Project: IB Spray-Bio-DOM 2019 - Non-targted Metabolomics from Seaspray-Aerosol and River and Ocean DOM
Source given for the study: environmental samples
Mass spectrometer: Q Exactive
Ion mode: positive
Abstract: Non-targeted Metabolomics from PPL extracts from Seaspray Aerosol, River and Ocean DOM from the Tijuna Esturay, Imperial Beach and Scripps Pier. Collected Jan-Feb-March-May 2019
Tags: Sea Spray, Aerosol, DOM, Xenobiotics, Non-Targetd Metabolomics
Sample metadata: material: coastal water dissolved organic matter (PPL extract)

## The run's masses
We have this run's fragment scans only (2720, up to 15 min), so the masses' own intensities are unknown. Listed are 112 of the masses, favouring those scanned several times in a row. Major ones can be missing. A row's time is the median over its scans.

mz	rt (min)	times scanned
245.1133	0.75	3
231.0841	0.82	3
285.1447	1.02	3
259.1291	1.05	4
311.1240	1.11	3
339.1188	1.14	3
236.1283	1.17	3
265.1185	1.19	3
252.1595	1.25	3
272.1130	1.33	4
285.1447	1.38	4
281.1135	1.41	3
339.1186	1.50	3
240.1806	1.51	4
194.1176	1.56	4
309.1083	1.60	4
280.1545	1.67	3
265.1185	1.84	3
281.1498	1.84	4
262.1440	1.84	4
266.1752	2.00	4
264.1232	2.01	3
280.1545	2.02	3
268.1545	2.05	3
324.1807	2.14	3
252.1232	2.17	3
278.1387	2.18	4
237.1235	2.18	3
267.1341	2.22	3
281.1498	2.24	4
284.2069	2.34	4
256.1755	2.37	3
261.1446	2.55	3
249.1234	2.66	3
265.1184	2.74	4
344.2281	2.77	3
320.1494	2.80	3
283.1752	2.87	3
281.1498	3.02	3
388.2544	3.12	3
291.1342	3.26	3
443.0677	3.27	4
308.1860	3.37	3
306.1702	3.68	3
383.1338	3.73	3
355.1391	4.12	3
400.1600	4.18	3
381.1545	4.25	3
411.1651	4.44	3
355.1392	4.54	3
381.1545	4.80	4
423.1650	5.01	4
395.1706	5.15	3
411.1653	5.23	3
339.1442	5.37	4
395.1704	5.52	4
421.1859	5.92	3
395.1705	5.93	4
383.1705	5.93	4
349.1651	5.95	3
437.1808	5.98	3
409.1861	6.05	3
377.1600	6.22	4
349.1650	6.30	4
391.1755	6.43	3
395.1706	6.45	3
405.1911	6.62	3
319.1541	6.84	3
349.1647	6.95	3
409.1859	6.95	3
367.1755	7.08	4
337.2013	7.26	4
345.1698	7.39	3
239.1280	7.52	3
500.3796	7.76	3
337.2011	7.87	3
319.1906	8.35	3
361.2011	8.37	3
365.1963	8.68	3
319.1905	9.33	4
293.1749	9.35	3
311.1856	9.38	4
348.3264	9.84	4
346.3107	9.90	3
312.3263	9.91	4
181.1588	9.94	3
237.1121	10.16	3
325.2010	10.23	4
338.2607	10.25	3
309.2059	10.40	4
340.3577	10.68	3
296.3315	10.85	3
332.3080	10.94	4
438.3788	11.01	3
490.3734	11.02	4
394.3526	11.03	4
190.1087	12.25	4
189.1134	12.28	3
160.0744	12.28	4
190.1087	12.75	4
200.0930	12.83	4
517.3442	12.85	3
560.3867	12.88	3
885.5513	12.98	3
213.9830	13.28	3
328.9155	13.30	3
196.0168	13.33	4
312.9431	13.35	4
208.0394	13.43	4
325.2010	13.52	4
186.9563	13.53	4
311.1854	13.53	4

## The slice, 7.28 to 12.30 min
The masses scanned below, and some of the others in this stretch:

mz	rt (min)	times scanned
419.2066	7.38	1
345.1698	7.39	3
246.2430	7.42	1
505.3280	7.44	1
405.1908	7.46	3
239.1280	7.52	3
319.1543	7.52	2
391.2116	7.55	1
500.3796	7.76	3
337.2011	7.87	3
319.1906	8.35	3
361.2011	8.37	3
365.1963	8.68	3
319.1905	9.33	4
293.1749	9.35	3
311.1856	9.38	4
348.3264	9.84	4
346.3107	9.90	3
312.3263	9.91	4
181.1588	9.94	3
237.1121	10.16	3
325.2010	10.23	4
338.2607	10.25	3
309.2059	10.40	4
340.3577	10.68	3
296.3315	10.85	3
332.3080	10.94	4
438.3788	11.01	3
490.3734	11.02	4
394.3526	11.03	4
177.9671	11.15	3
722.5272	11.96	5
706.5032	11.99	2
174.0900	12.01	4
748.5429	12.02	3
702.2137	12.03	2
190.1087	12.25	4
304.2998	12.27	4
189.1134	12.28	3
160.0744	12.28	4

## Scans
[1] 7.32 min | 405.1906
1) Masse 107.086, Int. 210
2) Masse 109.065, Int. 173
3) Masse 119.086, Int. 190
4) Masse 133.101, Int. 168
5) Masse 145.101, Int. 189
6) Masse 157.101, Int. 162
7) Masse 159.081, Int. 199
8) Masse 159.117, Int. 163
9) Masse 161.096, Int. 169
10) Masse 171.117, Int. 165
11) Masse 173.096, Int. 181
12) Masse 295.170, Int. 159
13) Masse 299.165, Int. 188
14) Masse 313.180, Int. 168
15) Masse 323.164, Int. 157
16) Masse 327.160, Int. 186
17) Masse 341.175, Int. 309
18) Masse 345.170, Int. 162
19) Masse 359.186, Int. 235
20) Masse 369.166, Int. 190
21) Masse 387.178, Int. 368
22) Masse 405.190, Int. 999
C22H29O7+; most likely C22H28O7 as [M+H]+. No structure assigned. Confidence 0.87.
Fragment ions:
- 107.086 C8H11+
- 109.065 C7H9O+
- 119.086 C9H11+
- 133.101 C10H13+
- 145.101 C11H13+
- 157.101 C12H13+
- 159.081 C11H11O+
- 159.117 C12H15+
- 161.096 C11H13O+
- 171.117 C13H15+
- 173.096 C12H13O+
- 295.170 C20H23O2+ (loss of C2H6O5)
- 299.165 C19H23O3+ (loss of C3H6O4)
- 313.180 C20H25O3+ (loss of C2H4O4)
- 323.164 C21H23O3+
- 327.160 C20H23O4+ (loss of C2H6O3)
- 341.175 C21H25O4+ (loss of CH2O2 + H2O)
- 345.170 C20H25O5+ (loss of C2H4O2)
- 359.186 C21H27O5+ (loss of CH2O2)
- 405.190 C22H29O7+ precursor

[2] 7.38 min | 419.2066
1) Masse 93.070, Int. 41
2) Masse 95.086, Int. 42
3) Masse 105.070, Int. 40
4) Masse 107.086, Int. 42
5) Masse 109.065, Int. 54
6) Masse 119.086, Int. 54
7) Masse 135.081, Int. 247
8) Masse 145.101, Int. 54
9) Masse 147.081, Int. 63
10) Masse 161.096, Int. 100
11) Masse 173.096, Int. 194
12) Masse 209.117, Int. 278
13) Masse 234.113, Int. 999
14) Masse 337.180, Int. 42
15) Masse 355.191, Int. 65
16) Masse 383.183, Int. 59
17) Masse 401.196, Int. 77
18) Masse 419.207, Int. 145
Ion formula probably C23H31O7+.

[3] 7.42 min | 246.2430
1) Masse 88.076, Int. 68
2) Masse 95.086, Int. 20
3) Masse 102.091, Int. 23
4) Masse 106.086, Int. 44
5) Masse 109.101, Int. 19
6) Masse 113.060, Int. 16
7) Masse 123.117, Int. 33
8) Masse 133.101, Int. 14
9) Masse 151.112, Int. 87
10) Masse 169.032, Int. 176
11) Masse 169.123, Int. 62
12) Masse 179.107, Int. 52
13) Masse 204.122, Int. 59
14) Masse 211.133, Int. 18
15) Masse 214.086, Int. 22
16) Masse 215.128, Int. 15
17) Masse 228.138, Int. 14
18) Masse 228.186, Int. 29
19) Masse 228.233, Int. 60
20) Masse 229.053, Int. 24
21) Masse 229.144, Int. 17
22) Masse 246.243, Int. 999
The ion is C14H32NO2+.

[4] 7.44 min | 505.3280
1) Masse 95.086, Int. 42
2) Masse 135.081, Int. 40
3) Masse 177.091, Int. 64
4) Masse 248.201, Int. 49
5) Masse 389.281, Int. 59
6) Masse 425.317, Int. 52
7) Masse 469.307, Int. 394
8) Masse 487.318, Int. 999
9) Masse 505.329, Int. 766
C28H45N2O6+; most likely C28H44N2O6 as [M+H]+. No structure assigned. Confidence 0.87.
Fragment ions:
- 95.086 C7H11+
- 135.081 C9H11O+
- 177.091 C11H13O2+
- 248.201 C16H26NO+
- 389.281 C23H37N2O3+ (loss of C5H8O3)
- 425.317 C27H41N2O2+ (loss of CH4O4)
- 469.307 C28H41N2O4+ (loss of 2 H2O)
- 487.318 C28H43N2O5+ (loss of H2O)
- 505.329 C28H45N2O6+ precursor

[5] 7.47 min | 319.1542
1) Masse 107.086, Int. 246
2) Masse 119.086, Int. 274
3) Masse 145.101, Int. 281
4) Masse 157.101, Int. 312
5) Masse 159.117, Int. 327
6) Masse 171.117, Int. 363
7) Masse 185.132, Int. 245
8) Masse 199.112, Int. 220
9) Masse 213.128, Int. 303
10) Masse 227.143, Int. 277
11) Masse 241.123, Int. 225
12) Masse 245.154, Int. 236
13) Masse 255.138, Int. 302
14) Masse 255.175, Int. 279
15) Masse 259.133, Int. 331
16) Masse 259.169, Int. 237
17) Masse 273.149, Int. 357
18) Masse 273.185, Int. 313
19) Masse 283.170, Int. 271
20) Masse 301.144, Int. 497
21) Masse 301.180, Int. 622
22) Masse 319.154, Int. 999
The ion is C18H23O5+. Confidence 1.00.
Fragment ions:
- 107.086 C8H11+
- 119.086 C9H11+
- 145.101 C11H13+ (loss of C7H10O5)
- 157.101 C12H13+ (loss of C6H10O5)
- 159.117 C12H15+ (loss of C6H8O5)
- 171.117 C13H15+ (loss of C5H8O5)
- 185.132 C14H17+ (loss of C4H6O5)
- 199.112 C14H15O+ (loss of C4H8O4)
- 213.128 C15H17O+ (loss of C3H6O4)
- 227.143 C16H19O+ (loss of C2H4O4)
- 241.123 C16H17O2+ (loss of C2H6O3)
- 245.154 C16H21O2+ (loss of C2H2O3)
- 255.138 C17H19O2+ (loss of CH2O2 + H2O)
- 259.133 C16H19O3+ (loss of C2H4O2)
- 273.149 C17H21O3+ (loss of CH2O2)
- 301.144 C18H21O4+ (loss of H2O)
- 319.154 C18H23O5+ precursor

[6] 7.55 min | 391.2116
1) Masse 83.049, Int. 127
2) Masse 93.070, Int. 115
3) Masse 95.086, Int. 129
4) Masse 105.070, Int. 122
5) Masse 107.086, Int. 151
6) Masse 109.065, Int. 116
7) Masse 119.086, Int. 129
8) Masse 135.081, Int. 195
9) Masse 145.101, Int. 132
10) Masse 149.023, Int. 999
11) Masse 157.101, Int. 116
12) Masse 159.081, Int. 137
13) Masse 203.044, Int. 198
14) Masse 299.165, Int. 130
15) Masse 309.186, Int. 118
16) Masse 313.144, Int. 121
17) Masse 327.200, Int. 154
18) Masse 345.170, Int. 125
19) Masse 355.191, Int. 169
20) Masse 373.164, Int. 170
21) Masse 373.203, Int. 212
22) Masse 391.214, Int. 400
C22H31O6+; most likely C22H30O6 as [M+H]+. No structure assigned. Confidence 0.83.
Candidates for C22H30O6 [M+H]+, with the chance of each:
- Picrasin D, COC1=CC(C)C2CC3OC(=O)CC4C(C)C5OCOC5C(C2(C)C1=O)C34C, p=0.08
- CCOC1OC(=O)C23CCC(C)C(C)(CCC4=CC(=O)OC4)C2CCC2OC213, p=0.06
- C=C1C(=O)C23CC1CCC2C12C(O)OC(OCC)C1C(C)(C)CCC2OC3=O, p=0.04
- none of these, p=0.82
Fragment ions:
- 83.049 C5H7O+
- 93.070 C7H9+
- 95.086 C7H11+
- 105.070 C8H9+
- 107.086 C8H11+
- 109.065 C7H9O+
- 119.086 C9H11+
- 135.081 C9H11O+
- 145.101 C11H13+
- 149.023 C8H5O3+
- 157.101 C12H13+
- 159.081 C11H11O+
- 299.165 C19H23O3+ (loss of C3H8O3)
- 309.186 C21H25O2+
- 313.144 C19H21O4+
- 345.170 C20H25O5+ (loss of C2H6O)
- 355.191 C22H27O4+ (loss of 2 H2O)
- 391.214 C22H31O6+ precursor

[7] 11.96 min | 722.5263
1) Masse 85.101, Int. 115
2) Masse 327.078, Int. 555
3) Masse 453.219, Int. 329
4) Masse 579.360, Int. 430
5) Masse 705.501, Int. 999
Ion formula probably C45H73NO4P+. Confidence 0.51.
Candidates for C45H69O4P [M+NH4]+, with the chance of each:
- tris(4-nonylphenyl) phosphate, CCCCCCCCCc1ccc(OP(=O)(Oc2ccc(CCCCCCCCC)cc2)Oc2ccc(CCCCCCCCC)cc2)cc1, p=0.20
- tris(2-nonylphenyl) phosphate, CCCCCCCCCc1ccccc1OP(=O)(Oc1ccccc1CCCCCCCCC)Oc1ccccc1CCCCCCCCC, p=0.05
- (3-nonylphenyl) bis(4-nonylphenyl) phosphate, CCCCCCCCCc1ccc(OP(=O)(Oc2ccc(CCCCCCCCC)cc2)Oc2cccc(CCCCCCCCC)c2)cc1, p=0.03
- CC(C)CCCCCCc1ccc(OP(=O)(Oc2ccc(CCCCCCC(C)C)cc2)Oc2ccc(CCCCCCC(C)C)cc2)cc1 (in silico), p=0.03
- none of these, p=0.69
Fragment ions:
- 85.101 C6H13+
- 327.078 C18H16O4P+
- 453.219 C27H34O4P+
- 579.360 C36H52O4P+ (loss of C9H21N)
- 705.501 C45H70O4P+ (loss of NH3)

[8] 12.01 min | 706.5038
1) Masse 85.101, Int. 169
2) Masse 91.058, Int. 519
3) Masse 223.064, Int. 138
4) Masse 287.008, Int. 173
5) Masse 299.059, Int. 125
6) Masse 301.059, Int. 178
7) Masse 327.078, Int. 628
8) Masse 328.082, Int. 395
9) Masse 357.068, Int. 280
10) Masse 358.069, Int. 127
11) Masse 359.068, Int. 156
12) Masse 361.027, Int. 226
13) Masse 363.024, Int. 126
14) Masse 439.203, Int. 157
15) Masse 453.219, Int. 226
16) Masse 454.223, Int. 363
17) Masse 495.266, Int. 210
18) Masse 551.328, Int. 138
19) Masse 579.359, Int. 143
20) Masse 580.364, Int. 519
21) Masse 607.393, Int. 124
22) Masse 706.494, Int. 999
By mass alone: 85.101 C6H13+. Formula: undetermined. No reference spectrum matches.

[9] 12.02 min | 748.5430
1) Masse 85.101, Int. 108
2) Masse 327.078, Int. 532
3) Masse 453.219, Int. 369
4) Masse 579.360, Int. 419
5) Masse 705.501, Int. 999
By mass alone: 85.101 C6H13+. Ranked ion formulas (unconfirmed): C47H75NO4P+ 0.21. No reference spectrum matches.

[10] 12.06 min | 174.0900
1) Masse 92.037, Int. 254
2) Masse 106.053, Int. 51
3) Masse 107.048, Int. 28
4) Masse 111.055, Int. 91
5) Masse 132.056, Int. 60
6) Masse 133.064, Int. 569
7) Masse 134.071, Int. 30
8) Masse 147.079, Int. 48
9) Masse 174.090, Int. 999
By mass alone: 134.071 C7H8N3+, 132.056 C7H6N3+. Formula: undetermined. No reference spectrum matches.

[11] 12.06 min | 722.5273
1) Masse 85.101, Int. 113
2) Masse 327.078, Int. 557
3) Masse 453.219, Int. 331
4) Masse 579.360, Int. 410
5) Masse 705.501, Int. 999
Ion formula probably C45H73NO4P+. Confidence 0.51.
Candidates for C45H69O4P [M+NH4]+, with the chance of each:
- tris(4-nonylphenyl) phosphate, CCCCCCCCCc1ccc(OP(=O)(Oc2ccc(CCCCCCCCC)cc2)Oc2ccc(CCCCCCCCC)cc2)cc1, p=0.20
- tris(2-nonylphenyl) phosphate, CCCCCCCCCc1ccccc1OP(=O)(Oc1ccccc1CCCCCCCCC)Oc1ccccc1CCCCCCCCC, p=0.05
- (3-nonylphenyl) bis(4-nonylphenyl) phosphate, CCCCCCCCCc1ccc(OP(=O)(Oc2ccc(CCCCCCCCC)cc2)Oc2cccc(CCCCCCCCC)c2)cc1, p=0.03
- CC(C)CCCCCCc1ccc(OP(=O)(Oc2ccc(CCCCCCC(C)C)cc2)Oc2ccc(CCCCCCC(C)C)cc2)cc1 (in silico), p=0.03
- none of these, p=0.69
Fragment ions:
- 85.101 C6H13+
- 327.078 C18H16O4P+
- 453.219 C27H34O4P+
- 579.360 C36H52O4P+ (loss of C9H21N)
- 705.501 C45H70O4P+ (loss of NH3)

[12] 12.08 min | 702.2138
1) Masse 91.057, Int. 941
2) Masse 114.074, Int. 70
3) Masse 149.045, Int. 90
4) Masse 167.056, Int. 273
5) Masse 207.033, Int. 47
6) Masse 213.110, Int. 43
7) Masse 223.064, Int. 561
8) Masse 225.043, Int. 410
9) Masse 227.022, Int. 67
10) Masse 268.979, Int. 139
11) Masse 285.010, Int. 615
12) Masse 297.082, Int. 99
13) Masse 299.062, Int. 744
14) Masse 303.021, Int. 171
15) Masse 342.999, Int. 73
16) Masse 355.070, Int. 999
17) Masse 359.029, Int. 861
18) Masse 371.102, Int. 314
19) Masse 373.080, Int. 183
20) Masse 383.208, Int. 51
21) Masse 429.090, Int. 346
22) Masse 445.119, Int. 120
Reads as siloxane background ion. Confidence 0.95.

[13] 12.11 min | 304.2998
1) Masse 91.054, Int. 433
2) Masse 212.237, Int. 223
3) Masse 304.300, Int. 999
[M]+ of C21H38N; a weak lead is Benzododecinium, CCCCCCCCCCCC[N+](C)(C)Cc1ccccc1 or something close to it. Confidence 0.62. Class: Benzene and substituted derivatives.
Fragment ions:
- 91.054 C7H7+
- 212.237 C14H30N+ (loss of C7H8)
- 304.300 C21H38N+ precursor

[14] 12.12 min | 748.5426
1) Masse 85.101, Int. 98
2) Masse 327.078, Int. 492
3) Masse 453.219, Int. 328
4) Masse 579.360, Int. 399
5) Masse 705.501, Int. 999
By mass alone: 85.101 C6H13+. Ranked ion formulas (unconfirmed): C47H75NO4P+ 0.11. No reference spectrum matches.

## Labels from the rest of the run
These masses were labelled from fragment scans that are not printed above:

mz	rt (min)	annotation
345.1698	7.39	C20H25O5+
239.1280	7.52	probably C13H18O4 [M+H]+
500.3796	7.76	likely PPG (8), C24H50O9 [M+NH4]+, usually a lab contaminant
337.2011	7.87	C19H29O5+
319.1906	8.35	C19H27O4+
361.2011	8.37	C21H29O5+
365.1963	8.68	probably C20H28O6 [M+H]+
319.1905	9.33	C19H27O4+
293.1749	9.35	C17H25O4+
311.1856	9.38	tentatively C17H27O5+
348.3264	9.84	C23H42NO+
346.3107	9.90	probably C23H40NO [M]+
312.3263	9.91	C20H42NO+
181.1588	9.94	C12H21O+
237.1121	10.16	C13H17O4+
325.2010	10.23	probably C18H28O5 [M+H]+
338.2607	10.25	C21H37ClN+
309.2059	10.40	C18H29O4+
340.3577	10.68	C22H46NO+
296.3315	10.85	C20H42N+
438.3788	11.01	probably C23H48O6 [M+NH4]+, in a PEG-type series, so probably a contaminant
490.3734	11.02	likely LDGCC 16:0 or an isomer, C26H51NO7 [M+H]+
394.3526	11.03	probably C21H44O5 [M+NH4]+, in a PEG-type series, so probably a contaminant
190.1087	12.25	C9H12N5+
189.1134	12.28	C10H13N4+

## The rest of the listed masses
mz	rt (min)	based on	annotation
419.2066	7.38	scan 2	tentatively C23H31O7+
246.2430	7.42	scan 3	probably C14H32NO2+
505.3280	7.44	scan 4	probably C28H44N2O6 [M+H]+
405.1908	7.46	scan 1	probably C22H28O7 [M+H]+
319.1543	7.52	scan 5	C18H23O5+
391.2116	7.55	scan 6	probably C22H30O6 [M+H]+
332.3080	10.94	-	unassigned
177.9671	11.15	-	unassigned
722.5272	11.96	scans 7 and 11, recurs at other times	tentatively C45H73NO4P+ (perhaps background, or a peak's tail)
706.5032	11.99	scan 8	unassigned
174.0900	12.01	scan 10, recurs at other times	unassigned (perhaps background, or a peak's tail)
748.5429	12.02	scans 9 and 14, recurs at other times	unassigned (perhaps background, or a peak's tail)
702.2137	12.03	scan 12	probably a siloxane background ion
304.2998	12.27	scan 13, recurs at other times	tentatively Benzododecinium or an isomer, C21H38N [M]+, usually a lab contaminant (perhaps background, or a peak's tail)
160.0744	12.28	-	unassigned